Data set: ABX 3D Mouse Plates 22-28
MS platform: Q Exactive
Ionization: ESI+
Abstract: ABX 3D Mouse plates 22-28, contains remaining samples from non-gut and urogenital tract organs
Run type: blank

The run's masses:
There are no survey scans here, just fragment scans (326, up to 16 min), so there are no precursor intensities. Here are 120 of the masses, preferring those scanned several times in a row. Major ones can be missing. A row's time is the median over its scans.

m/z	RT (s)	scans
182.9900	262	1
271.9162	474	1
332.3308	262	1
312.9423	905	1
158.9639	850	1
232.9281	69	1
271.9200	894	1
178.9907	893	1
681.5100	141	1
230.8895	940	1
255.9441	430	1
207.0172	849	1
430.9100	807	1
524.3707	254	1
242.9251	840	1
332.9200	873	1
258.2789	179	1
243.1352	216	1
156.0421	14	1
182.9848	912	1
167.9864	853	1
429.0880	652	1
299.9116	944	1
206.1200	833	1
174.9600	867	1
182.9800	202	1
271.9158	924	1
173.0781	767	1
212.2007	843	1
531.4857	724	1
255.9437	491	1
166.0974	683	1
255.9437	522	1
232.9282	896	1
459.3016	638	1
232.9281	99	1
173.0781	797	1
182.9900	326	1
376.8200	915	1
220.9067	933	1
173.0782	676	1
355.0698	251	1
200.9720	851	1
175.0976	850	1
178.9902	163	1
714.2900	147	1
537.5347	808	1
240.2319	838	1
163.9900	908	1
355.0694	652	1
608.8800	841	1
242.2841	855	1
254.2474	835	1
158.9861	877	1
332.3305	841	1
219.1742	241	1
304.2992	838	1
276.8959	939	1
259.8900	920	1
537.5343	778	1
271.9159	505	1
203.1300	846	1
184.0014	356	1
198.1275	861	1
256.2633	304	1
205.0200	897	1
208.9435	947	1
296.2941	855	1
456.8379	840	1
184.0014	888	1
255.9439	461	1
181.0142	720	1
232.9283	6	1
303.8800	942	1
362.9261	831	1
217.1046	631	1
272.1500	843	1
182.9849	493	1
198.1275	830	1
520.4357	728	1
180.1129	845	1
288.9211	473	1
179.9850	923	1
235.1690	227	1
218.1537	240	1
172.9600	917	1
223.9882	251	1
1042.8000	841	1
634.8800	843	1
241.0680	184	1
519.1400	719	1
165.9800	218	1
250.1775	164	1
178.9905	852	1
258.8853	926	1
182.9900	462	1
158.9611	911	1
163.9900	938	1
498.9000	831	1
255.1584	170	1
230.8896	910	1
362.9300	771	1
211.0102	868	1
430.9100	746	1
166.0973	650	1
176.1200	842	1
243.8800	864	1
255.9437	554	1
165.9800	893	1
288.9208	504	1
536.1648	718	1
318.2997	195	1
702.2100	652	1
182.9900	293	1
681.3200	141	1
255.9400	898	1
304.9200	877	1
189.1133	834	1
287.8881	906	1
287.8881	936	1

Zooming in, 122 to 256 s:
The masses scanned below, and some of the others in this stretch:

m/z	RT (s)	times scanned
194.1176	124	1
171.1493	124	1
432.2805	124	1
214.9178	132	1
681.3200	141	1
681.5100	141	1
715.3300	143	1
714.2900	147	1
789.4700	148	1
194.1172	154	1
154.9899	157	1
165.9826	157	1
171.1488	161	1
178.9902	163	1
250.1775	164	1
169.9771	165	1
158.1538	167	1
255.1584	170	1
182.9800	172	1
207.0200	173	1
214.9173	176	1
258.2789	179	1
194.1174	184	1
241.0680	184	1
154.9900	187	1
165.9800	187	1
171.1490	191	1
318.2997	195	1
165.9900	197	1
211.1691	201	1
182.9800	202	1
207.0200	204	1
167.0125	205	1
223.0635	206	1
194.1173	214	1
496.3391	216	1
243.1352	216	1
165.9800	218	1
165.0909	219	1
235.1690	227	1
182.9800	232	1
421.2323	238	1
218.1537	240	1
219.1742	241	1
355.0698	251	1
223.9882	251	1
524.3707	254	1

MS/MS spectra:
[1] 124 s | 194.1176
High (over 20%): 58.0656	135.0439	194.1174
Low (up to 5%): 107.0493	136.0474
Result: C11H16NO2+; most likely C11H16NO2 as [M]+. No structure assigned.
Structure candidates for C11H16NO2 [M]+, most likely first: (4-carboxyphenyl)methyl-trimethylazanium, C[N+](C)(C)Cc1ccc(C(=O)O)cc1 (57%); (3-carboxyphenyl)methyl-trimethylazanium, C[N+](C)(C)Cc1cccc(C(=O)O)c1 (6%); not listed (37%)
Peak assignments: 194.1174 C11H16NO2+ precursor; 135.0439 C8H7O2+ (C3H9N lost); 107.0493 C7H7O+ (C4H9NO lost); 58.0656 C3H8N+

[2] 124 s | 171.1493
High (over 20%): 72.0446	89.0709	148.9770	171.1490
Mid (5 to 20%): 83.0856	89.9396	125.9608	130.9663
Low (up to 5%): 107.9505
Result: C9H19N2O+; most likely C9H18N2O as [M+H]+. No structure assigned.
Structure candidates for C9H18N2O [M+H]+, most likely first: 3-Cyclohexyl-1,1-dimethylurea, CN(C)C(=O)NC1CCCCC1 (25%); not listed (75%)
Peak assignments: 171.1490 C9H19N2O+ precursor; 89.0709 C3H9N2O+ (C6H10 lost); 83.0856 C6H11+ (C3H8N2O lost); 72.0446 C3H6NO+ (C6H13N lost)

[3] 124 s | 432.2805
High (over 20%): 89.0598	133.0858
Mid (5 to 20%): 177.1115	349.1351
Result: [M+NH4]+ of C18H38O10; best candidate, uncertain: Nonaethylene glycol, OCCOCCOCCOCCOCCOCCOCCOCCOCCO. Class: Organooxygen compounds.
Structure candidates for C18H38O10 [M+NH4]+, most likely first: Nonaethylene glycol, OCCOCCOCCOCCOCCOCCOCCOCCOCCO (57%); not listed (43%)
Peak assignments: 177.1115 C8H17O4+; 133.0858 C6H13O3+; 89.0598 C4H9O2+

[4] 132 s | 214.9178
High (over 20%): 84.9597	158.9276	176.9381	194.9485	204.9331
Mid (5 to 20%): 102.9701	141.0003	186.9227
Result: Likely inorganic or metal-containing ion.

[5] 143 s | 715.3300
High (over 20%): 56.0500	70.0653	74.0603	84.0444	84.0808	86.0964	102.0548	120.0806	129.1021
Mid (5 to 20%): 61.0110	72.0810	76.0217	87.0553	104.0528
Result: Precursor ion composition C25H55N4O17S+; no structure assigned.
Peak assignments: 129.1021 C6H13N2O+; 120.0806 C8H10N+; 104.0528 C4H10NS+; 102.0548 C4H8NO2+; 87.0553 C3H7N2O+; 86.0964 C5H12N+; 84.0808 C5H10N+; 84.0444 C4H6NO+; 76.0217 C2H6NS+; 74.0603 C3H8NO+; 72.0810 C4H10N+; 70.0653 C4H8N+; 61.0110 C2H5S+; 56.0500 C3H6N+

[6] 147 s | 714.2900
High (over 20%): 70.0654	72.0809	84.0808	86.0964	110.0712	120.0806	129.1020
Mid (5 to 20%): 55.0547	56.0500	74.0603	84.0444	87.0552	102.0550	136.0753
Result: Formula only (level 4): C28H47N3O18, [M+H]+.
Peak assignments: 136.0753 C8H10NO+; 129.1020 C6H13N2O+; 120.0806 C8H10N+; 110.0712 C5H8N3+; 102.0550 C4H8NO2+; 87.0552 C3H7N2O+; 86.0964 C5H12N+; 84.0808 C5H10N+; 84.0444 C4H6NO+; 74.0603 C3H8NO+; 72.0809 C4H10N+; 70.0654 C4H8N+; 56.0500 C3H6N+; 55.0547 C4H7+

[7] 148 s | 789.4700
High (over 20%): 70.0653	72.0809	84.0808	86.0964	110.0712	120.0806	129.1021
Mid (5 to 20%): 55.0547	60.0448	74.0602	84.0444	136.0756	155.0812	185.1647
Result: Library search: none. No confident formula.

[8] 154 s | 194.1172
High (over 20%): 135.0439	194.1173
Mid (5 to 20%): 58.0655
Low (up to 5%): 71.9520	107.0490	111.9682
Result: [M]+ of C11H16NO2; a weak lead is (4-carboxyphenyl)methyl-trimethylazanium, C[N+](C)(C)Cc1ccc(C(=O)O)cc1 or something close to it.
Structure candidates for C11H16NO2 [M]+, most likely first: (4-carboxyphenyl)methyl-trimethylazanium, C[N+](C)(C)Cc1ccc(C(=O)O)cc1 (29%); (3-carboxyphenyl)methyl-trimethylazanium, C[N+](C)(C)Cc1cccc(C(=O)O)c1 (3%); not listed (68%)
Peak assignments: 194.1173 C11H16NO2+ precursor; 135.0439 C8H7O2+ (C3H9N lost); 107.0490 C7H7O+ (C4H9NO lost); 58.0655 C3H8N+

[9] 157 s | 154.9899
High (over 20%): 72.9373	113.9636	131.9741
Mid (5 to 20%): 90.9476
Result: Likely inorganic or metal-containing ion.

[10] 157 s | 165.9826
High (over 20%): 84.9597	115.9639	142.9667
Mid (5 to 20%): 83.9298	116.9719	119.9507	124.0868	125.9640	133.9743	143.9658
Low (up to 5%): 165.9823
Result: Likely inorganic or metal-containing ion.

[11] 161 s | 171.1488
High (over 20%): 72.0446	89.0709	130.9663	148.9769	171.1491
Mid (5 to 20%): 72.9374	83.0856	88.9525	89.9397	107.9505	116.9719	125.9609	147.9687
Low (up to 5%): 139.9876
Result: Ion formula probably C9H19N2O+.

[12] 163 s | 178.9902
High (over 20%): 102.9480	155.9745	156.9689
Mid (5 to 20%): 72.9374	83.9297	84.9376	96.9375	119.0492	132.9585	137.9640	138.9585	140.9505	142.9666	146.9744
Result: Likely inorganic or metal-containing ion.

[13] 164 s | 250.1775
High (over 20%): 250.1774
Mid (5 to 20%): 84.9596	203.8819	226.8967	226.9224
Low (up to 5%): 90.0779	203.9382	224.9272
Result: Ion formula C13H25NNaO2+; adduct and structure open. Another ion of the same compound would help confirm this.

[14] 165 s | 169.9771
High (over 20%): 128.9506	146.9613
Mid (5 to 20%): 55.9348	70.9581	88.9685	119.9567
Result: Likely inorganic or metal-containing ion.

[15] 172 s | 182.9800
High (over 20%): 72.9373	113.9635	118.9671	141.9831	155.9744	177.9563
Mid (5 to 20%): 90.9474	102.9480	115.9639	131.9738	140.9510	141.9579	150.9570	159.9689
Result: Likely inorganic or metal-containing ion.

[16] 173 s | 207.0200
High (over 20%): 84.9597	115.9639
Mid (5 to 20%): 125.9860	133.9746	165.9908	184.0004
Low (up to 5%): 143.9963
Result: Likely inorganic or metal-containing ion.

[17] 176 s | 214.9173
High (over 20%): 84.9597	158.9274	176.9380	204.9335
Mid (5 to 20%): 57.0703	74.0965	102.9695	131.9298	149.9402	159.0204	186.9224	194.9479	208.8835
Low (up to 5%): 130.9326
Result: Likely inorganic or metal-containing ion.

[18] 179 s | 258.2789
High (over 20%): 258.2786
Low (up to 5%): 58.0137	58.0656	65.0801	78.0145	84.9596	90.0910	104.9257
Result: Ion formula C16H36NO+; adduct and structure open.

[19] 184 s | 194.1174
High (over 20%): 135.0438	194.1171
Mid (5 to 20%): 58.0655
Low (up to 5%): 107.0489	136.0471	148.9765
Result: C11H16NO2+; most likely C11H16NO2 as [M]+. No structure assigned.
Structure candidates for C11H16NO2 [M]+, most likely first: (4-carboxyphenyl)methyl-trimethylazanium, C[N+](C)(C)Cc1ccc(C(=O)O)cc1 (57%); (3-carboxyphenyl)methyl-trimethylazanium, C[N+](C)(C)Cc1cccc(C(=O)O)c1 (6%); not listed (37%)
Peak assignments: 194.1171 C11H16NO2+ precursor; 135.0438 C8H7O2+ (C3H9N lost); 107.0489 C7H7O+ (C4H9NO lost); 58.0655 C3H8N+

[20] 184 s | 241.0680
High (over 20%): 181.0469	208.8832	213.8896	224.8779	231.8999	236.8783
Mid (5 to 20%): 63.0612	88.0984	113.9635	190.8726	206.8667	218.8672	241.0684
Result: Ion formula C9H14NaO6+; adduct and structure open. Some main peaks are unassigned, so the spectrum may be mixed.

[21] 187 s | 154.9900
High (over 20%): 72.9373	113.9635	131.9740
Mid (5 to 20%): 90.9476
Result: Likely inorganic or metal-containing ion.

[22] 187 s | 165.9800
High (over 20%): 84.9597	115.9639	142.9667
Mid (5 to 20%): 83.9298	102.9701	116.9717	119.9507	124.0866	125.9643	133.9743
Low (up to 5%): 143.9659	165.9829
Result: Likely inorganic or metal-containing ion.

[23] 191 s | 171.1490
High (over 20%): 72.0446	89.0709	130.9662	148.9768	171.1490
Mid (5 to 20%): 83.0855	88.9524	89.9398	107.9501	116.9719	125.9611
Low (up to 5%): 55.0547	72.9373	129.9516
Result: Ion formula probably C9H19N2O+.

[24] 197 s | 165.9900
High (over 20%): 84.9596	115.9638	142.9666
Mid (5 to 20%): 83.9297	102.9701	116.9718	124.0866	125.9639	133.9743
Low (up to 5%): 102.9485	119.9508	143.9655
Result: Likely inorganic or metal-containing ion.

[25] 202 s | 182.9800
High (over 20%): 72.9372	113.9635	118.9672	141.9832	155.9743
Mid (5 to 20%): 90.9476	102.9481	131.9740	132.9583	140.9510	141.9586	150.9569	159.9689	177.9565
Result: Likely inorganic or metal-containing ion.

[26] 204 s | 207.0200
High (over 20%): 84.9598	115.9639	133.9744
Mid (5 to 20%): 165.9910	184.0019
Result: Likely inorganic or metal-containing ion.

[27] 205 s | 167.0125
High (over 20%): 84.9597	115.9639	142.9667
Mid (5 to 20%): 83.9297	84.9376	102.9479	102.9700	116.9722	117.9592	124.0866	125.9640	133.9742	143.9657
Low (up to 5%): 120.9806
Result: Likely inorganic or metal-containing ion.

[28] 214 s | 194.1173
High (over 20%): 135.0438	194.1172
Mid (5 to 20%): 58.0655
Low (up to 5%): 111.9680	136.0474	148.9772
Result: C11H16NO2+; most likely C11H16NO2 as [M]+. No structure assigned.
Structure candidates for C11H16NO2 [M]+, most likely first: (4-carboxyphenyl)methyl-trimethylazanium, C[N+](C)(C)Cc1ccc(C(=O)O)cc1 (57%); (3-carboxyphenyl)methyl-trimethylazanium, C[N+](C)(C)Cc1cccc(C(=O)O)c1 (6%); not listed (37%)
Peak assignments: 194.1172 C11H16NO2+ precursor; 135.0438 C8H7O2+ (C3H9N lost); 58.0655 C3H8N+

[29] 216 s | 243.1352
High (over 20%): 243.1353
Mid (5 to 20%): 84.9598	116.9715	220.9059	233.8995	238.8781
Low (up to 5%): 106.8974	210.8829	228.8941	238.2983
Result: Likely inorganic or metal-containing ion.

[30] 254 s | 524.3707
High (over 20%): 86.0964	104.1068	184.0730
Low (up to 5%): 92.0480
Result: Ion formula C26H55NO7P+; adduct and structure open. Class: Glycerophospholipids.
Peak assignments: 184.0730 C5H15NO4P+; 104.1068 C5H14NO+; 86.0964 C5H12N+

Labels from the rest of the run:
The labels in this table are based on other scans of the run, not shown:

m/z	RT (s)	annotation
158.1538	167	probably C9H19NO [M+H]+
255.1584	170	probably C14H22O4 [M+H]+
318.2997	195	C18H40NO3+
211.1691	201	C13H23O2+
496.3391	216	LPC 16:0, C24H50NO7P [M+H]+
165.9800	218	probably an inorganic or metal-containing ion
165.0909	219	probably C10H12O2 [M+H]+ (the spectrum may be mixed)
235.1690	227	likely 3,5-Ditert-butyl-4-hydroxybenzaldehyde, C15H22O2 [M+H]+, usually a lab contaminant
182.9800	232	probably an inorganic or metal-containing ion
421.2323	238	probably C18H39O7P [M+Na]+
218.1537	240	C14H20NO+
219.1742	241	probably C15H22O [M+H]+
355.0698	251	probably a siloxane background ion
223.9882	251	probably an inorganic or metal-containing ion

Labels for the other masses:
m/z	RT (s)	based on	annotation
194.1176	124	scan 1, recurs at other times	probably C11H16NO2 [M]+ (perhaps background, or a peak's tail)
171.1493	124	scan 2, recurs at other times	probably C9H18N2O [M+H]+ (perhaps background, or a peak's tail)
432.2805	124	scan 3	tentatively Nonaethylene glycol, C18H38O10 [M+NH4]+, usually a lab contaminant
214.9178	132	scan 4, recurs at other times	probably an inorganic or metal-containing ion (perhaps background, or a peak's tail)
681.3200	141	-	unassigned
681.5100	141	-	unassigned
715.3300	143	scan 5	C25H55N4O17S+
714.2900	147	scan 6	probably C28H47N3O18 [M+H]+
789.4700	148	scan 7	unassigned
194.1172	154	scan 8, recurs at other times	tentatively (4-carboxyphenyl)methyl-trimethylazanium or an isomer, C11H16NO2 [M]+, usually a lab contaminant (perhaps background, or a peak's tail)
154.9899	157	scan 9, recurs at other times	probably an inorganic or metal-containing ion (perhaps background, or a peak's tail)
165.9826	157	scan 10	probably an inorganic or metal-containing ion
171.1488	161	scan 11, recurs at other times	tentatively C9H19N2O+ (perhaps background, or a peak's tail)
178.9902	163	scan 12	probably an inorganic or metal-containing ion
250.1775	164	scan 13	probably C13H25NNaO2+
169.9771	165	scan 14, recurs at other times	probably an inorganic or metal-containing ion (perhaps background, or a peak's tail)
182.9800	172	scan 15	probably an inorganic or metal-containing ion
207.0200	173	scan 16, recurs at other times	probably an inorganic or metal-containing ion (perhaps background, or a peak's tail)
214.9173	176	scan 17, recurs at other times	probably an inorganic or metal-containing ion (perhaps background, or a peak's tail)
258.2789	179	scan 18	probably C16H36NO+
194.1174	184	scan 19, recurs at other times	probably C11H16NO2 [M]+ (perhaps background, or a peak's tail)
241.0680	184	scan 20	probably C9H14NaO6+ (the spectrum may be mixed)
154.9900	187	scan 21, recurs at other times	probably an inorganic or metal-containing ion (perhaps background, or a peak's tail)
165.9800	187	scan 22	probably an inorganic or metal-containing ion
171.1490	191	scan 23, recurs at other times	tentatively C9H19N2O+ (perhaps background, or a peak's tail)
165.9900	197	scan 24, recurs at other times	probably an inorganic or metal-containing ion (perhaps background, or a peak's tail)
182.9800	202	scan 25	probably an inorganic or metal-containing ion
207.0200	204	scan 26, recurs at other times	probably an inorganic or metal-containing ion (perhaps background, or a peak's tail)
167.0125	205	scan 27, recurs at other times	probably an inorganic or metal-containing ion (perhaps background, or a peak's tail)
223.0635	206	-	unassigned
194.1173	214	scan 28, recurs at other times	probably C11H16NO2 [M]+ (perhaps background, or a peak's tail)
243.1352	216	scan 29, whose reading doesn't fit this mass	unassigned
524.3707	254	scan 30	C26H55NO7P+